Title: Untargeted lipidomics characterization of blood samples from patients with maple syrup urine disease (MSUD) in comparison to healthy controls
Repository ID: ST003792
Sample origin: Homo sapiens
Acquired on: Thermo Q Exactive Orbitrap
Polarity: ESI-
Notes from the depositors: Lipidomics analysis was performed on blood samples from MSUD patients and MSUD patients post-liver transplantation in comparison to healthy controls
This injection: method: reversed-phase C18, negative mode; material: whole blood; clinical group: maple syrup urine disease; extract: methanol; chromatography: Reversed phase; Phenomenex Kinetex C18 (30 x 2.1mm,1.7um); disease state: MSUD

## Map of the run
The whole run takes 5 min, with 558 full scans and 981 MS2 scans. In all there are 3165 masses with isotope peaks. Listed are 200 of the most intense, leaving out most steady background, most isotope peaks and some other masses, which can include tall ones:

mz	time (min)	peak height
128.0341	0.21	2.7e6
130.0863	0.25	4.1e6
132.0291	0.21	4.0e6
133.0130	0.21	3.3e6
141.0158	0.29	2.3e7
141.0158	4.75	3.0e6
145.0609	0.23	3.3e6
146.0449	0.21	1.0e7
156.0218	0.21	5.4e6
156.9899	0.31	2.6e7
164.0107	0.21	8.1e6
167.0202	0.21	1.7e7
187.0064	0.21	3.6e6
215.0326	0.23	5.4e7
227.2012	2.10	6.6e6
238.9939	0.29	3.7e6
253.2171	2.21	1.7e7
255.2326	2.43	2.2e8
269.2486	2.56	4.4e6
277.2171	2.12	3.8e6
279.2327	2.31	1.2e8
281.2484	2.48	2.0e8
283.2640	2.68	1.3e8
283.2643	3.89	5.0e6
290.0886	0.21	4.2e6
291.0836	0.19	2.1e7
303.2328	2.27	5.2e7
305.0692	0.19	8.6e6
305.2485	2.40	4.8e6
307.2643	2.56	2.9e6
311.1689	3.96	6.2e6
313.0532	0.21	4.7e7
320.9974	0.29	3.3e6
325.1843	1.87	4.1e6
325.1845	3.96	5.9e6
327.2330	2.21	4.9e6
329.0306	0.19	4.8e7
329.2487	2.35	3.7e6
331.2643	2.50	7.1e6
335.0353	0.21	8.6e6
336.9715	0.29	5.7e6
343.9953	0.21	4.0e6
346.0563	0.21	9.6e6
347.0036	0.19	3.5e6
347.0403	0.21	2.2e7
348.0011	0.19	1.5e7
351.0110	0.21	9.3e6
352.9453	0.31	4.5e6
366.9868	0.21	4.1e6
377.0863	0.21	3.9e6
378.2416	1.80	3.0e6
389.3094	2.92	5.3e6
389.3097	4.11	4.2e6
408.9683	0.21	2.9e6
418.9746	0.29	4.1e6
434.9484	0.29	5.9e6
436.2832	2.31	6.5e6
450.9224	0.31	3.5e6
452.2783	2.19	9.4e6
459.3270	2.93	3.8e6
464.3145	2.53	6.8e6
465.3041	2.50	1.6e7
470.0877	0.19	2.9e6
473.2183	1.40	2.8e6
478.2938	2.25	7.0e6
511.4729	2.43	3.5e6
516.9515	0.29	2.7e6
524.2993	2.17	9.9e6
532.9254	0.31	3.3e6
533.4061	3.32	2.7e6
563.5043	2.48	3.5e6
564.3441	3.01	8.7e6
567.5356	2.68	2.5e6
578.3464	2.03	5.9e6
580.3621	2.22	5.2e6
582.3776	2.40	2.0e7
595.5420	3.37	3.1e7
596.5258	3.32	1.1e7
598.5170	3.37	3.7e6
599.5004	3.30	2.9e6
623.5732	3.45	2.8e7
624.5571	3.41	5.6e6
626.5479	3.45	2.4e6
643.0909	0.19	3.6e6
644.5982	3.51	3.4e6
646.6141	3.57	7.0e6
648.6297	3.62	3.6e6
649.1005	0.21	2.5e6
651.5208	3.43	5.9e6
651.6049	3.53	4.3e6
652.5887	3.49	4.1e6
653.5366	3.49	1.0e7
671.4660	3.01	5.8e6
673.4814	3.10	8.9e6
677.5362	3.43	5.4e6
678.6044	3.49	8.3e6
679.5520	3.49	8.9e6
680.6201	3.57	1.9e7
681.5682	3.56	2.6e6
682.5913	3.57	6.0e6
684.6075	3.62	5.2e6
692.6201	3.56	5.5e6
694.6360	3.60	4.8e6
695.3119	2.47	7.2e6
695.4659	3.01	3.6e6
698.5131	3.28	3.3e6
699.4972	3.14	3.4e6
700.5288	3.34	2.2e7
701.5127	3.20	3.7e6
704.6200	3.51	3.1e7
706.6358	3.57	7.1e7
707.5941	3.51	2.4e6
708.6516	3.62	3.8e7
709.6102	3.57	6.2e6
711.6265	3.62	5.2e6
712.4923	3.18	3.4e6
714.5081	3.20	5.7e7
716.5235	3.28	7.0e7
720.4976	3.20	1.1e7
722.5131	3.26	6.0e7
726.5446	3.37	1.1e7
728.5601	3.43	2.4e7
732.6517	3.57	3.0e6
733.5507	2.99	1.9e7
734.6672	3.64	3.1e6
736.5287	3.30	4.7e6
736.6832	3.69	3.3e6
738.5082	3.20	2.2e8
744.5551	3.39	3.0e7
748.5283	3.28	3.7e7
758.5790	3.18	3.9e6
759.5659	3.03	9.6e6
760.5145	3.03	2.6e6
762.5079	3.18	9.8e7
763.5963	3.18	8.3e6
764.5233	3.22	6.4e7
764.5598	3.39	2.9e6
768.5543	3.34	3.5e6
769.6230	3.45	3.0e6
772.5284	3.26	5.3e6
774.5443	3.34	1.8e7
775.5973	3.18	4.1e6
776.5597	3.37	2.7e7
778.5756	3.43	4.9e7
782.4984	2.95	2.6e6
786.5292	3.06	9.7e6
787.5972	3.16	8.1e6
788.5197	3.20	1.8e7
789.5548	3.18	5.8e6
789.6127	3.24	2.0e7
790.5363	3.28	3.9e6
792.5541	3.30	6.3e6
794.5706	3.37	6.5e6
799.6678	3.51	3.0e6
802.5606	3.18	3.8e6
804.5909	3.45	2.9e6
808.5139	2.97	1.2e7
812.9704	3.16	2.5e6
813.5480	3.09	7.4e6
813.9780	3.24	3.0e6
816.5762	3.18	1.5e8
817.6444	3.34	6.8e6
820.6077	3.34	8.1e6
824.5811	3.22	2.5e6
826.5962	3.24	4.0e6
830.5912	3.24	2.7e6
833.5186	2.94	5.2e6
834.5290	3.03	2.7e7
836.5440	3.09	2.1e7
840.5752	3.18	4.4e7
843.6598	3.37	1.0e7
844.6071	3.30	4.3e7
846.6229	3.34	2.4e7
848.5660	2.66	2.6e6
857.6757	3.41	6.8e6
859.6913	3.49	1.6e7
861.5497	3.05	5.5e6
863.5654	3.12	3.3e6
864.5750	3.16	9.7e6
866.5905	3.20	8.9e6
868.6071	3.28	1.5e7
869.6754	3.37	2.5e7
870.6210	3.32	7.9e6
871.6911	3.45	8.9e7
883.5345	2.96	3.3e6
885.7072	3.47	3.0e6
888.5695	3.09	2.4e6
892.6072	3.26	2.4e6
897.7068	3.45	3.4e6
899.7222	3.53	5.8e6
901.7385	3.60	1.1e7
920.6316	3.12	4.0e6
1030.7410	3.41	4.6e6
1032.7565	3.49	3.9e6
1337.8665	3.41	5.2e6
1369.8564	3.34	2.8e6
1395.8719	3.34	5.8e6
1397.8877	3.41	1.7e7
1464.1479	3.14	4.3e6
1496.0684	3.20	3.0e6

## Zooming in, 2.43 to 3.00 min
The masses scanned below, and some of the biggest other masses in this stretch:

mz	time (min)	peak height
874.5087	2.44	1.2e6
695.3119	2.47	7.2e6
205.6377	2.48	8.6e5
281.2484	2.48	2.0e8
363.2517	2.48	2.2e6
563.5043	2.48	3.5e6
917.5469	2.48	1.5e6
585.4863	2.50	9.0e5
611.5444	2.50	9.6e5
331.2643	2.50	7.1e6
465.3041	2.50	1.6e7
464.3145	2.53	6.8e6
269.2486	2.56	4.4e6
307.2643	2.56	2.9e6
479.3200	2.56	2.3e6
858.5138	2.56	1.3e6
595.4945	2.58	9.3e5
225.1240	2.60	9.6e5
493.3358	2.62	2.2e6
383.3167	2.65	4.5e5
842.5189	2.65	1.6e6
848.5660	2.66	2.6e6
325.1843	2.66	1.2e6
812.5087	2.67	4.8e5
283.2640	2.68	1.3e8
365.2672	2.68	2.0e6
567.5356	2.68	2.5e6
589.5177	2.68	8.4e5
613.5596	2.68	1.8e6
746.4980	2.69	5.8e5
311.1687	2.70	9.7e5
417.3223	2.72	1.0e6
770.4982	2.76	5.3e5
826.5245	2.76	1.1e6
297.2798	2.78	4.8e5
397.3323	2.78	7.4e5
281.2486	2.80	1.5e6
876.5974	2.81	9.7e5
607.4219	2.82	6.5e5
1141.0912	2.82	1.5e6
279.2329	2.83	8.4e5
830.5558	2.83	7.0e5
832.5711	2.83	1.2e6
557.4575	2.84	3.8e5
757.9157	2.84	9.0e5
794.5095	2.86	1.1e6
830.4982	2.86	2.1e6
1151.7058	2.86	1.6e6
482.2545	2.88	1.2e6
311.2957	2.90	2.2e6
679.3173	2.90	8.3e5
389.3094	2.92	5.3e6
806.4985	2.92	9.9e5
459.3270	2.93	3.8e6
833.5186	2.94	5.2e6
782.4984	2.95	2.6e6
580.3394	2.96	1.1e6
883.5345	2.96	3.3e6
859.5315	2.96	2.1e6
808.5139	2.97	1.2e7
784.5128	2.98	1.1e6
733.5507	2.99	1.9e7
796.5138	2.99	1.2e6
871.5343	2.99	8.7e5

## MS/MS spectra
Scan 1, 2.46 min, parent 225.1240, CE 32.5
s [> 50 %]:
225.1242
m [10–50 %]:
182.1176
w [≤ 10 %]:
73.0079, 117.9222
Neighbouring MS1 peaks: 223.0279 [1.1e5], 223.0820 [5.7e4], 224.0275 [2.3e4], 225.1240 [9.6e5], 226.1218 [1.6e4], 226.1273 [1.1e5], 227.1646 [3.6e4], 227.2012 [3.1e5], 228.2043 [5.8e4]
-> C11H17N2O3-; most likely C11H18N2O3 as [M-H]-. No structure assigned. Confidence 0.91. Class: Diazines. A better scan would help confirm this.
Fragment ions:
- 182.1176 C10H16NO2- (HNCO lost)
- 225.1242 C11H17N2O3- (precursor)
Ranked candidates for C11H18N2O3 [M-H]-:
- pentobarbital, CCCC(C)C1(CC)C(=O)NC(=O)NC1=O, p=0.24
- Amobarbital, CCC1(CCC(C)C)C(=O)N=C(O)NC1=O, p=0.18
- 5-ethyl-5-pentan-3-yl-1,3-diazinane-2,4,6-trione, CCC(CC)C1(CC)C(=O)NC(=O)NC1=O, p=0.05
- 5-ethyl-5-pentyl-1,3-diazinane-2,4,6-trione, CCCCCC1(CC)C(=O)NC(=O)NC1=O, p=0.05
- 5-butyl-5-propyl-1,3-diazinane-2,4,6-trione, CCCCC1(CCC)C(=O)NC(=O)NC1=O, p=0.03
- other, p=0.45

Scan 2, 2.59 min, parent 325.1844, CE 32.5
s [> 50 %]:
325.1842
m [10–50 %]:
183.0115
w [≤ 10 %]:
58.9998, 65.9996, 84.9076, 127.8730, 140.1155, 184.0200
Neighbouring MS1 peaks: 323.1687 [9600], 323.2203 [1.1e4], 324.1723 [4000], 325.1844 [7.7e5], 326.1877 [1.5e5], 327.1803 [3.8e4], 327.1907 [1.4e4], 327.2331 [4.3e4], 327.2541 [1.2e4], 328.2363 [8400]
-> Tentatively Dodecylbenzenesulfonic acid, CCCCCCCCCCCCc1ccc(S(=O)(=O)O)cc1 or a related isomer (C18H30O3S, [M-H]-). Confidence 0.55. Class: Benzene and substituted derivatives.
Fragment ions:
- 183.0115 C8H7O3S-
- 184.0200 C8H8O3S-•
- 325.1842 C18H29O3S- (precursor)

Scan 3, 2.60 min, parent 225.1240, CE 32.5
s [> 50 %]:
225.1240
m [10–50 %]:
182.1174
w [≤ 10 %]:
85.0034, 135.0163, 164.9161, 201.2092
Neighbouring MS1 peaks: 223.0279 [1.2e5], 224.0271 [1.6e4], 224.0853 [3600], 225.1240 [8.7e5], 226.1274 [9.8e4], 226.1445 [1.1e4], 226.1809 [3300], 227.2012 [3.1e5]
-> The ion is C11H17N2O3-. A better scan would help confirm this.

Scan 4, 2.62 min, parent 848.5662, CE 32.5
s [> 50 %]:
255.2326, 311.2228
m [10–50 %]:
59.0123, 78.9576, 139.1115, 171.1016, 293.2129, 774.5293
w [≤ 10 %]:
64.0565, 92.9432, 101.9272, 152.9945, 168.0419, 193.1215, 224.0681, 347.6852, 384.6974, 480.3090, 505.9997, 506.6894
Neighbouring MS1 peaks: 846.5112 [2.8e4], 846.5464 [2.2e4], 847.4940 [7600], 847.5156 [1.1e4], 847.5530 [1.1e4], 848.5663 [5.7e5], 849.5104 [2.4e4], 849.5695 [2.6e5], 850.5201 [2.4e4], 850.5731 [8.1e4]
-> The ion is C44H83NO12P-. Confidence 0.99. Class: Glycerophospholipids.
Fragment ions:
- 171.1016 C9H15O3-
- 224.0681 C7H15NO5P-
- 255.2326 C16H31O2-
- 293.2129 C18H29O3-
- 311.2228 C18H31O4-
- 480.3090 C23H47NO7P-
- 774.5293 C41H77NO10P- (C3H6O2 lost)

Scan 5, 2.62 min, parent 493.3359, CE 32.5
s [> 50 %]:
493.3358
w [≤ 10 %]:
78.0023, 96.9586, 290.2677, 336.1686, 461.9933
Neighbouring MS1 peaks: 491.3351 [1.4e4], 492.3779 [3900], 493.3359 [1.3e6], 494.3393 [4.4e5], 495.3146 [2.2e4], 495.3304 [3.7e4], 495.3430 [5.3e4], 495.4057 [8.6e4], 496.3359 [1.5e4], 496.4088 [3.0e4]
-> Best ion formula, uncertain: C29H49O4S-.

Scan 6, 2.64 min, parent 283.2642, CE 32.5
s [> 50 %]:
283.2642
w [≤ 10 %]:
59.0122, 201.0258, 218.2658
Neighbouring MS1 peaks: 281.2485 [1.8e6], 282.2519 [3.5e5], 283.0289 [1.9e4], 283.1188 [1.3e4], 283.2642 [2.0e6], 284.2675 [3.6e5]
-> Best ion formula, uncertain: C18H35O2-. Possibly formed in the source.

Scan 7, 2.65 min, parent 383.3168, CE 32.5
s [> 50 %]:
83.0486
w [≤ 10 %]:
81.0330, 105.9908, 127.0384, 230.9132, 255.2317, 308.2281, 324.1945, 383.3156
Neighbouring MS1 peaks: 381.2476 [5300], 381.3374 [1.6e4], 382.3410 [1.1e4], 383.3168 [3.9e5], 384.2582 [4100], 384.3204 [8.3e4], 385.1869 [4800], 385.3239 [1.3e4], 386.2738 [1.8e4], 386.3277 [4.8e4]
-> C23H43O4-; most likely C23H44O4 as [M-H]-. No structure assigned. Much of the strong signal is not assigned to this ion.

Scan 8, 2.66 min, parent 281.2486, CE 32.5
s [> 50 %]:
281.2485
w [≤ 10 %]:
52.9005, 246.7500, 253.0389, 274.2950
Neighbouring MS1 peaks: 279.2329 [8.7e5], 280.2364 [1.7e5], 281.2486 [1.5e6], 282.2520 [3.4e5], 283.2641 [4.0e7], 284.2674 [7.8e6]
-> Best ion formula, uncertain: C18H33O2-. Possibly formed in the source.

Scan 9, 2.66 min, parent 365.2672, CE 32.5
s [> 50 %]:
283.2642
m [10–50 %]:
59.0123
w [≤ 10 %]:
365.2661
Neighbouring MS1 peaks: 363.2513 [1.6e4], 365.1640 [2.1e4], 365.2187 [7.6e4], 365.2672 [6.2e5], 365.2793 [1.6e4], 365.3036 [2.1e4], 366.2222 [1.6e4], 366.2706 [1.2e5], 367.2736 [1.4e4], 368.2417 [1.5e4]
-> Appears at about the same time as scan 6, and the two masses fit one molecule, C18H36O2, as [M-H]- there and [M-H+CH3COONa]- here. The ion is then C20H38NaO4-.
Fragment ions:
- 283.2642 C18H35O2- (C2H3NaO2 lost)
- 365.2661 C20H38NaO4- (precursor)

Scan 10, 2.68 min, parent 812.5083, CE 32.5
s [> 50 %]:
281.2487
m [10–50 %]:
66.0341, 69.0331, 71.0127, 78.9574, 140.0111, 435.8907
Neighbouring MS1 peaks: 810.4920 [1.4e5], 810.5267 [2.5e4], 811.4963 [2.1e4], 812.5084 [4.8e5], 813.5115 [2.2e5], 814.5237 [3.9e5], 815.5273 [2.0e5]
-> Best ion formula, uncertain: C43H75NO11P-. Confidence 0.59.
Fragment ions:
- 66.0341 C4H4N-
- 140.0111 C2H7NO4P-
- 281.2487 C18H33O2-

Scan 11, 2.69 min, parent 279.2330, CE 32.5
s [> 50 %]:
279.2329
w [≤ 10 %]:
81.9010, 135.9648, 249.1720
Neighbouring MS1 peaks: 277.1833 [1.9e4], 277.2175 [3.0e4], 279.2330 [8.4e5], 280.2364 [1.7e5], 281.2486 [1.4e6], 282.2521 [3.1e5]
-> Best ion formula, uncertain: C18H31O2-.

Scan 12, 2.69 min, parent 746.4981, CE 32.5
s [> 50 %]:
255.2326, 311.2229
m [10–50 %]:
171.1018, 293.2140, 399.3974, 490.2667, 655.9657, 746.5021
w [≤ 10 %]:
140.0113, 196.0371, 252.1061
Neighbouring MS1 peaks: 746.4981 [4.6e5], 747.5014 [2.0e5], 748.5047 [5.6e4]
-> C39H73NO10P-; most likely C39H74NO10P as [M-H]-. No structure assigned. Confidence 0.97.
Fragment ions:
- 140.0113 C2H7NO4P-
- 171.1018 C9H15O3-
- 196.0371 C5H11NO5P-
- 255.2326 C16H31O2-
- 293.2140 C21H27N-•
- 311.2229 C18H31O4-
- 746.5021 C39H73NO10P- (precursor)

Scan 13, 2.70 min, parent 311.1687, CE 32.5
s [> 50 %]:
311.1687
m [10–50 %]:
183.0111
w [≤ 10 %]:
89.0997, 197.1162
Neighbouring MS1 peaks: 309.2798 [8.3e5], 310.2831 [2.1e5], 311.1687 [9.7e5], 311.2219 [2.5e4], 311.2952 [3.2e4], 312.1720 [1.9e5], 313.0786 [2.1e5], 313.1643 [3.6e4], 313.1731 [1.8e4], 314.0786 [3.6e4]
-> Likely C11-LAS, CCCCCCC(CCCC)c1ccc(S(=O)(=O)O)cc1 or a close isomer (C17H28O3S, [M-H]-). Confidence 0.74. Class: Benzene and substituted derivatives.
Fragment ions:
- 183.0111 C8H7O3S-
- 311.1687 C17H27O3S- (precursor)
Ranked candidates for C17H28O3S [M-H]-:
- C11-LAS, CCCCCCC(CCCC)c1ccc(S(=O)(=O)O)cc1, p=0.23
- 4-undecan-3-ylbenzenesulfonic acid, CCCCCCCCC(CC)c1ccc(S(=O)(=O)O)cc1, p=0.11
- 4-undecylbenzenesulfonic acid, CCCCCCCCCCCc1ccc(S(=O)(=O)O)cc1, p=0.05
- other, p=0.61

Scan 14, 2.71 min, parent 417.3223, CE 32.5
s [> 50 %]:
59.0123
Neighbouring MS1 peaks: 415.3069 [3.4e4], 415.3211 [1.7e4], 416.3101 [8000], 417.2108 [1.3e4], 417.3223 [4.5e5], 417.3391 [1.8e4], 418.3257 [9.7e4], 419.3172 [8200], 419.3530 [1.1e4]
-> Best ion formula, uncertain: C23H45O6-. Much of the strong signal is not assigned to this ion.

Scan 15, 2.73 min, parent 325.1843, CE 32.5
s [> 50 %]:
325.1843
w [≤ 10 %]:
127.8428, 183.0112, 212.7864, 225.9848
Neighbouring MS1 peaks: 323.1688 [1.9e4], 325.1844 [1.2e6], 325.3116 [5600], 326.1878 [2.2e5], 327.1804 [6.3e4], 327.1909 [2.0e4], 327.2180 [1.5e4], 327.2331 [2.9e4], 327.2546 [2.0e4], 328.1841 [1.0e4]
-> Best ion formula, uncertain: C18H29O3S-. Confidence 0.55.
Fragment ions:
- 183.0112 C8H7O3S-
- 325.1843 C18H29O3S- (precursor)

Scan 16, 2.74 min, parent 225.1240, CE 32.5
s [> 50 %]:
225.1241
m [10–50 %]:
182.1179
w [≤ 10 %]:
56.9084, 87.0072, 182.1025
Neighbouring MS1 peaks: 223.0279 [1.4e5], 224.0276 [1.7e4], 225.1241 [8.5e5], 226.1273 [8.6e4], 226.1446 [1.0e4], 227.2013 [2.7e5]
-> C11H17N2O3-; most likely C11H18N2O3 as [M-H]-. No structure assigned. Confidence 0.92. Class: Diazines. A better scan would help confirm this.
Fragment ions:
- 182.1179 C10H16NO2- (HNCO lost)
- 225.1241 C11H17N2O3- (precursor)
Ranked candidates for C11H18N2O3 [M-H]-:
- pentobarbital, CCCC(C)C1(CC)C(=O)NC(=O)NC1=O, p=0.24
- Amobarbital, CCC1(CCC(C)C)C(=O)N=C(O)NC1=O, p=0.20
- 5-ethyl-5-pentan-3-yl-1,3-diazinane-2,4,6-trione, CCC(CC)C1(CC)C(=O)NC(=O)NC1=O, p=0.04
- 5-ethyl-5-(2-methylbutyl)-1,3-diazinane-2,4,6-trione, CCC(C)CC1(CC)C(=O)NC(=O)NC1=O, p=0.03
- other, p=0.49

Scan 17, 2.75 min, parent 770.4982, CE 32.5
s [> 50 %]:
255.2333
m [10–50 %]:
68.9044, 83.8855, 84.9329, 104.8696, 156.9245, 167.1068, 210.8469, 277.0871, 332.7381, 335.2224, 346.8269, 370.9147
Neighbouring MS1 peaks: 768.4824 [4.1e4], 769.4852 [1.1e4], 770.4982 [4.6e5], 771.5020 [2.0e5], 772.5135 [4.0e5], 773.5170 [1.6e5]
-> Best ion formula, uncertain: C41H73NO10P-. Confidence 0.56.
Fragment ions:
- 167.1068 C10H15O2-
- 255.2333 C16H31O2-
- 277.0871 C18H13O3-
- 335.2224 C20H31O4-

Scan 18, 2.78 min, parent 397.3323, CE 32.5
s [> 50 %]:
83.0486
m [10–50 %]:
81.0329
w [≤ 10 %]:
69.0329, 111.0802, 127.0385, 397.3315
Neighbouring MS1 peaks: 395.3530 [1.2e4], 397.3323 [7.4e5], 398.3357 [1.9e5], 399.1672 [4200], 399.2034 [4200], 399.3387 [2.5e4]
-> C24H45O4-; most likely C24H46O4 as [M-H]-. No structure assigned. Much of the strong signal is not assigned to this ion.

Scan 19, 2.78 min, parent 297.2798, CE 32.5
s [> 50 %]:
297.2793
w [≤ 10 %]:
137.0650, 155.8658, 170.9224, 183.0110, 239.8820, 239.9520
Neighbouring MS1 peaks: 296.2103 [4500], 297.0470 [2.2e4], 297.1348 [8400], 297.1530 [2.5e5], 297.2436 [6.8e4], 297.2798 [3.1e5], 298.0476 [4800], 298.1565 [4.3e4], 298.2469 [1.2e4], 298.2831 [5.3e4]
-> Best ion formula, uncertain: C19H37O2-. The spectrum may be mixed.

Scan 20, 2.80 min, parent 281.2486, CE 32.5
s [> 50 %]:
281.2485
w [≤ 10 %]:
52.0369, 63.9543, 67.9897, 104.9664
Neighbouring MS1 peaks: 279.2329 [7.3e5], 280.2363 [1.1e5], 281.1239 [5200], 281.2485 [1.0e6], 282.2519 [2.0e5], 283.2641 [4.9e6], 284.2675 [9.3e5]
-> Best ion formula, uncertain: C18H33O2-. Possibly formed in the source.

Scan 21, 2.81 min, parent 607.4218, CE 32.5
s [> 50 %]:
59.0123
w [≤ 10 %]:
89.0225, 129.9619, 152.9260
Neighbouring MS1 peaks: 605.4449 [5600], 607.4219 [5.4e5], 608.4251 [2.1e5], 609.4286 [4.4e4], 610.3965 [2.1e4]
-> Best ion formula, uncertain: C35H59O8-. A better scan would help confirm this. Much of the strong signal is not assigned to this ion.

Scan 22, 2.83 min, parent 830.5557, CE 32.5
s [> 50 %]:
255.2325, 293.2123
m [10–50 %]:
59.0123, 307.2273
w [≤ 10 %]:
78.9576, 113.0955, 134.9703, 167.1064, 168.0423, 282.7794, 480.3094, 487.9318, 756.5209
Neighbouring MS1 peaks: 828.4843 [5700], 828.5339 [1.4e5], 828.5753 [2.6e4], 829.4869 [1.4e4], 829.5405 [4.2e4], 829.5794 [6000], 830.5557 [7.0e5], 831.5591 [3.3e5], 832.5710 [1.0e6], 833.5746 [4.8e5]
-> Best ion formula, uncertain: C44H81NO11P-. Confidence 0.75.
Fragment ions:
- 168.0423 C4H11NO4P-
- 255.2325 C16H31O2-
- 293.2123 C18H29O3-
- 307.2273 C19H31O3-
- 480.3094 C23H47NO7P-

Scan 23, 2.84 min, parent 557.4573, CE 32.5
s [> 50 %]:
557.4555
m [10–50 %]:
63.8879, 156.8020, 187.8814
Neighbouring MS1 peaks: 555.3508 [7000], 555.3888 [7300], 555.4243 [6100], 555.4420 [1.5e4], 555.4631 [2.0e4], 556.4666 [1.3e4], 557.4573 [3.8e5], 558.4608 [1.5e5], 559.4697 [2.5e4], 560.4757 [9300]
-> Best ion formula, uncertain: C36H61O4-. A better scan would help confirm this.

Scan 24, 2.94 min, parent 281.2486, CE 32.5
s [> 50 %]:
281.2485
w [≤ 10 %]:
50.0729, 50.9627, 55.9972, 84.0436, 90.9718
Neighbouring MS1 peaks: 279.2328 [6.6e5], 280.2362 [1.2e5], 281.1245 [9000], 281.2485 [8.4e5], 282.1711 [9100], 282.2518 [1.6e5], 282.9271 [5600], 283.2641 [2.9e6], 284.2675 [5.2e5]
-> Best ion formula, uncertain: C18H33O2-. Possibly formed in the source.

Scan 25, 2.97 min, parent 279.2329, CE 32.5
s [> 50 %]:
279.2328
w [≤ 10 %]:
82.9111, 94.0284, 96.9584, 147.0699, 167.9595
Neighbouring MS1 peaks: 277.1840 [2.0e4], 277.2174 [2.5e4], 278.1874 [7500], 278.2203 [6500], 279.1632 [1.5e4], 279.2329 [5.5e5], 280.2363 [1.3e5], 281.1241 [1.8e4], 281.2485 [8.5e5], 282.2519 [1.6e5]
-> Best ion formula, uncertain: C18H31O2-. Possibly formed in the source.

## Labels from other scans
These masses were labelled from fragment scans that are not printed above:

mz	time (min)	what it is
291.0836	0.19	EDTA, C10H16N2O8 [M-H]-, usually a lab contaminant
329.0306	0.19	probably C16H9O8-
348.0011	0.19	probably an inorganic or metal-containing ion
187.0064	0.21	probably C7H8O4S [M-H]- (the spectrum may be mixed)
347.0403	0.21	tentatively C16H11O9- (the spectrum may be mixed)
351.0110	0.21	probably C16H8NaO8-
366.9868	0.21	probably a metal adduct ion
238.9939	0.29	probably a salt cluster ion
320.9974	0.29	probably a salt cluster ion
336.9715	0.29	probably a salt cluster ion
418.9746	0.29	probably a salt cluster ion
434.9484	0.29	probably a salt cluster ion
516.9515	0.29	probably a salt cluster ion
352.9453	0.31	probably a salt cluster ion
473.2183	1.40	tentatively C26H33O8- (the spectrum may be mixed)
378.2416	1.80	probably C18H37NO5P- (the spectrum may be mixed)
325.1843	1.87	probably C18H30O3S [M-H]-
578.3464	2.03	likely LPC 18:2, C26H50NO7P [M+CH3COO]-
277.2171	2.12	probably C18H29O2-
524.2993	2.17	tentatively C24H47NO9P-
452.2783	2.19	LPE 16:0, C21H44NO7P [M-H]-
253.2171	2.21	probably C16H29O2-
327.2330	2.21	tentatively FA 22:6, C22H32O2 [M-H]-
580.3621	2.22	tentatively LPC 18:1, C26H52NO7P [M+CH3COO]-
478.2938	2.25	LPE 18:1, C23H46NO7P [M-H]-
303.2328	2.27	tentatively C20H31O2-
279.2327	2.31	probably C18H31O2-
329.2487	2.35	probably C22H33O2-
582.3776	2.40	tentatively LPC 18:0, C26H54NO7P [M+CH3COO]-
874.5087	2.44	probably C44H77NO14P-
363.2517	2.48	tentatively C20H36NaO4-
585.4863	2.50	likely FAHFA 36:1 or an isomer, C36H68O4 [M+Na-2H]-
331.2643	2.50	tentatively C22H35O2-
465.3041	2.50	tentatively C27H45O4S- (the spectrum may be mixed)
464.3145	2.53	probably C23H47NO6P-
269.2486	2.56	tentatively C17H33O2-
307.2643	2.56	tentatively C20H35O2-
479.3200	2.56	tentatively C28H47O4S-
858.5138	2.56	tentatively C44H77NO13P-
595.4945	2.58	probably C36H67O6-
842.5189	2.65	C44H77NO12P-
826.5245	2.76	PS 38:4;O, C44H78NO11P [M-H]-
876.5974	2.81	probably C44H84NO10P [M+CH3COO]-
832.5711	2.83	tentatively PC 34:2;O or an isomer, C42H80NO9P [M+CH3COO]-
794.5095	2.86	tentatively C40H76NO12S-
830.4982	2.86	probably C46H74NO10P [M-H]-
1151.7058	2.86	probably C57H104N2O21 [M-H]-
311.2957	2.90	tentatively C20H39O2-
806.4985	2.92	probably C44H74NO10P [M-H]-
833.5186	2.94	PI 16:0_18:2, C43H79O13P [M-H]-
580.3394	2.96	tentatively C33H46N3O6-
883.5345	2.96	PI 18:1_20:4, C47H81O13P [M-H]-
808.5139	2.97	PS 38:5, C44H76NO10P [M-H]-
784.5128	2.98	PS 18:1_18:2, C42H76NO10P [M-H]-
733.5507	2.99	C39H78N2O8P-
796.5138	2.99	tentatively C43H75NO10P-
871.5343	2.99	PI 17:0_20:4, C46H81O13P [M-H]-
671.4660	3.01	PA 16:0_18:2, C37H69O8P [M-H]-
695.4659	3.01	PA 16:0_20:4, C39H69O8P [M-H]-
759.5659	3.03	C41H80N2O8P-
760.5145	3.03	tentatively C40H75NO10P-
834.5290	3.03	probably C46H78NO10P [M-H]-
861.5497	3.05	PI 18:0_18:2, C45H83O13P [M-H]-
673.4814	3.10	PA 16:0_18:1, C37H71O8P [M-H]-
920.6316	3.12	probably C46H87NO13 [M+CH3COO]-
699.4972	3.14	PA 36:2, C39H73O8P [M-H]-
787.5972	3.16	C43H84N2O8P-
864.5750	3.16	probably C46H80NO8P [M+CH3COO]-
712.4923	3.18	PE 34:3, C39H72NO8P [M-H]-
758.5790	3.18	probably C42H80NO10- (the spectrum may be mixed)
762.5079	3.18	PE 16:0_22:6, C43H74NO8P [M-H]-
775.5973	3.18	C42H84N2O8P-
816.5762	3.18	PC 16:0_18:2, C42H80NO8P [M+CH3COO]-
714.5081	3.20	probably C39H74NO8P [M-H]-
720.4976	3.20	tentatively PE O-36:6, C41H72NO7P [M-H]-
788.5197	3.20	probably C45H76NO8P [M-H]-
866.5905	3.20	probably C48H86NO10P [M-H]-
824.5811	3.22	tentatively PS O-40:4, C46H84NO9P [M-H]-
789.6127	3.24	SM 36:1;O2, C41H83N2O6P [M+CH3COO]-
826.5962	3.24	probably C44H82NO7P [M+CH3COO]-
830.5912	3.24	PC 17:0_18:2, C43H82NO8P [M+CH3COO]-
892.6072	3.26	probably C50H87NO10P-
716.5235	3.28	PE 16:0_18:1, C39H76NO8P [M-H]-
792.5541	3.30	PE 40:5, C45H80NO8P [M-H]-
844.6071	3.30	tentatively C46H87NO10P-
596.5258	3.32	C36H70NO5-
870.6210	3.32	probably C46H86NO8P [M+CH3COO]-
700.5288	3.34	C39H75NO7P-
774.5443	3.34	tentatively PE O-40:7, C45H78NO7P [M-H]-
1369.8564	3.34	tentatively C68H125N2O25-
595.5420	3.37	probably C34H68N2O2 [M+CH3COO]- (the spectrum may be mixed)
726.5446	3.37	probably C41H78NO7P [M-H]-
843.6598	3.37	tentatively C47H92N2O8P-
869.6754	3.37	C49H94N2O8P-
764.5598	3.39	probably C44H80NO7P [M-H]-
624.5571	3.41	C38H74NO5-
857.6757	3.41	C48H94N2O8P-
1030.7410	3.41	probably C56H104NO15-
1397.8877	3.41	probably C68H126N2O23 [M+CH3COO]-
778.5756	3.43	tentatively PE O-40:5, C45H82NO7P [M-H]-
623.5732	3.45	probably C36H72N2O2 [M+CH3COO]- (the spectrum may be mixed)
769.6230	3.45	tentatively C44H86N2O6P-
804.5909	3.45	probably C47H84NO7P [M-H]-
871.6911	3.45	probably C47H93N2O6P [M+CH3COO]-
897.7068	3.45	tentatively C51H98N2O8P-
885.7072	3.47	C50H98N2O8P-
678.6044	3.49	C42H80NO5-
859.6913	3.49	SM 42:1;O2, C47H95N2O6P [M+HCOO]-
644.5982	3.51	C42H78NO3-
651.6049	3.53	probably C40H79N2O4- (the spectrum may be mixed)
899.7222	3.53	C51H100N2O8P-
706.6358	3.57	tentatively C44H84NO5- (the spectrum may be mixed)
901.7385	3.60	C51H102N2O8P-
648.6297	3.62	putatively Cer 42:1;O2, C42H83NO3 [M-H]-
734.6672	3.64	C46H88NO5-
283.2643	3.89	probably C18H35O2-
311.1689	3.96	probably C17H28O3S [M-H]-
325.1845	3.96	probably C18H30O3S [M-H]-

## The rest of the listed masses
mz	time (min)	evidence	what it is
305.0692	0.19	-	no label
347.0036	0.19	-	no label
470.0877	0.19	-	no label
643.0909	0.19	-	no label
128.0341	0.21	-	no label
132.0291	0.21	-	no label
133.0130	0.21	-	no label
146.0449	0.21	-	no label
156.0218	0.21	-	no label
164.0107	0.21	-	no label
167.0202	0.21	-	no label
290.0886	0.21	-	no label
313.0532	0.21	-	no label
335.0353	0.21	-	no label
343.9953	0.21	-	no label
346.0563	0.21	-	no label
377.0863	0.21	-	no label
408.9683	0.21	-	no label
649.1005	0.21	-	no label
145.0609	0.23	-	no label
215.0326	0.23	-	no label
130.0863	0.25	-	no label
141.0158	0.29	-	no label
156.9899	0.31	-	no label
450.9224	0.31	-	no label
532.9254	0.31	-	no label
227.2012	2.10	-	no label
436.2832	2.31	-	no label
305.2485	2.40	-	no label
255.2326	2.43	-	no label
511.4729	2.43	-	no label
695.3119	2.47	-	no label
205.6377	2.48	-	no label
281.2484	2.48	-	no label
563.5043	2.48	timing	probably [M-H]- of the molecule that gives 585.4863 (likely FAHFA 36:1 or an isomer)
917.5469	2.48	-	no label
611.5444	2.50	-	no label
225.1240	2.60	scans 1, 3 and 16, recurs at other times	probably C11H18N2O3 [M-H]- (perhaps background, or a peak's tail)
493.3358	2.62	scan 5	tentatively C29H49O4S-
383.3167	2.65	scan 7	probably C23H44O4 [M-H]- (the spectrum may be mixed)
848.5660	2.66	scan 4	C44H83NO12P-
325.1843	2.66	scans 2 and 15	tentatively Dodecylbenzenesulfonic acid or an isomer, C18H30O3S [M-H]-, usually a lab contaminant
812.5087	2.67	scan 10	tentatively C43H75NO11P-
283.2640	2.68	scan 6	tentatively C18H35O2-, which with 365.2672, 567.5356 and 589.5177 fits [M-H]- of C18H36O2
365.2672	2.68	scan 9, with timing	probably [M-H+CH3COONa]- of the molecule that gives 283.2640 (tentatively C18H36O2)
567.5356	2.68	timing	probably [2M-H]- of the molecule that gives 283.2640 (tentatively C18H36O2)
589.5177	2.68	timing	probably [2M+Na-2H]- of the molecule that gives 283.2640 (tentatively C18H36O2)
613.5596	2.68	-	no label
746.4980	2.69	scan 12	probably C39H74NO10P [M-H]-
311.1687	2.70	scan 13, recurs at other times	likely C11-LAS or an isomer, C17H28O3S [M-H]-, usually a lab contaminant (perhaps background, or a peak's tail)
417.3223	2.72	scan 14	tentatively C23H45O6- (the spectrum may be mixed)
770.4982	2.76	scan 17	tentatively C41H73NO10P-
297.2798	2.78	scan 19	tentatively C19H37O2- (the spectrum may be mixed)
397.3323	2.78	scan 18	probably C24H46O4 [M-H]- (the spectrum may be mixed)
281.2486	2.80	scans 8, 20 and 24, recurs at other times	tentatively C18H33O2- (perhaps background, or a peak's tail)
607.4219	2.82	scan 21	tentatively C35H59O8- (the spectrum may be mixed)
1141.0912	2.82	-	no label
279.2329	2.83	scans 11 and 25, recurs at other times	tentatively C18H31O2- (perhaps background, or a peak's tail)
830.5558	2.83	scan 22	tentatively C44H81NO11P-
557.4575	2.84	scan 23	tentatively C36H61O4-
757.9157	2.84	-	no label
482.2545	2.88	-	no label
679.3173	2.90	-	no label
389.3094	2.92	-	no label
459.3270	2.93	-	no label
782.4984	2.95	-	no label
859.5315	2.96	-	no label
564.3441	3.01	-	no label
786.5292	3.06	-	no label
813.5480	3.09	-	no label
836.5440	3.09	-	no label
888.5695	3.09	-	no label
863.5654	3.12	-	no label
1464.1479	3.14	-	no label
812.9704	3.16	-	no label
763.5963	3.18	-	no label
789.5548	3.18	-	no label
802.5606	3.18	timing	probably [M+HCOO]- of the molecule that gives 816.5762 (PC 16:0_18:2)
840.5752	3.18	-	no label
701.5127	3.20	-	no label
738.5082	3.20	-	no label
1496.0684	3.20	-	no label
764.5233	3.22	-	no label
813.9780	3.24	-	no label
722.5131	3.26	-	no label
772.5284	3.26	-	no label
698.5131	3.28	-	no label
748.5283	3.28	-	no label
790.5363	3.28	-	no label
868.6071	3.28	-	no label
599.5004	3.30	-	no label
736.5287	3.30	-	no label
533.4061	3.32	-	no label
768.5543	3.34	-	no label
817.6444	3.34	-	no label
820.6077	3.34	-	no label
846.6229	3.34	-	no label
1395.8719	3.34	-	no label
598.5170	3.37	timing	probably [M+NO3]- of the molecule that gives 595.5420 (C34H68N2O2)
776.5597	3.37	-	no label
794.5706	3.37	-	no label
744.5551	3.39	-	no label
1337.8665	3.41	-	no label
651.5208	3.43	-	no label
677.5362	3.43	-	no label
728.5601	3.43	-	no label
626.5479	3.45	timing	probably [M+NO3]- of the molecule that gives 623.5732 (C36H72N2O2)
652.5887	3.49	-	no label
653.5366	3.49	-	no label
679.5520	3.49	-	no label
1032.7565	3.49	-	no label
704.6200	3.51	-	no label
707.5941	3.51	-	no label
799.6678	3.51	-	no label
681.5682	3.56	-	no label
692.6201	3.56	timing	probably [M+HCOO]- of the molecule that gives 706.6358 (tentatively C42H81NO3)
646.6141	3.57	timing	probably [M-H]- of the molecule that gives 706.6358 (tentatively C42H81NO3)
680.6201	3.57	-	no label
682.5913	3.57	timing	probably [M+Cl]- of the molecule that gives 706.6358 (tentatively C42H81NO3)
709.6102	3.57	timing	probably [M+NO3]- of the molecule that gives 706.6358 (tentatively C42H81NO3)
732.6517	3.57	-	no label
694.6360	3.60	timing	probably [M+HCOO]- of the molecule that gives 648.6297 (putatively Cer 42:1;O2)
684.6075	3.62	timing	probably [M+Cl]- of the molecule that gives 648.6297 (putatively Cer 42:1;O2)
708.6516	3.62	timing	probably [M+CH3COO]- of the molecule that gives 648.6297 (putatively Cer 42:1;O2)
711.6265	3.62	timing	probably [M+NO3]- of the molecule that gives 648.6297 (putatively Cer 42:1;O2)
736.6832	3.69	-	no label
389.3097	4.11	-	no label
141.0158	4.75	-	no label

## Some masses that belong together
- At 2.50 min, 2 masses probably come from one molecule, likely FAHFA 36:1 or an isomer (C36H68O4): 585.4863 [M+Na-2H]- and 563.5043 [M-H]-.
- At 2.68 min, 4 masses probably come from one molecule, C18H36O2: 283.2640 [M-H]-, 365.2672 [M-H+CH3COONa]-, 567.5356 [2M-H]- and 589.5177 [2M+Na-2H]-.
- At 3.18 min, 2 masses probably come from one molecule, PC 16:0_18:2 (C42H80NO8P): 816.5762 [M+CH3COO]- and 802.5606 [M+HCOO]-.
- At 3.37 min, 2 masses probably come from one molecule, C34H68N2O2: 595.5420 [M+CH3COO]- and 598.5170 [M+NO3]-.
- At 3.45 min, 2 masses probably come from one molecule, C36H72N2O2: 623.5732 [M+CH3COO]- and 626.5479 [M+NO3]-.
- At 3.57 min, 5 masses probably come from one molecule, C42H81NO3: 706.6358 [M+CH3COO]-, 646.6141 [M-H]-, 692.6201 [M+HCOO]-, 682.5913 [M+Cl]- and 709.6102 [M+NO3]-.
- At 3.62 min, 5 masses probably come from one molecule, putatively Cer 42:1;O2 (C42H83NO3): 648.6297 [M-H]-, 694.6360 [M+HCOO]-, 708.6516 [M+CH3COO]-, 684.6075 [M+Cl]- and 711.6265 [M+NO3]-.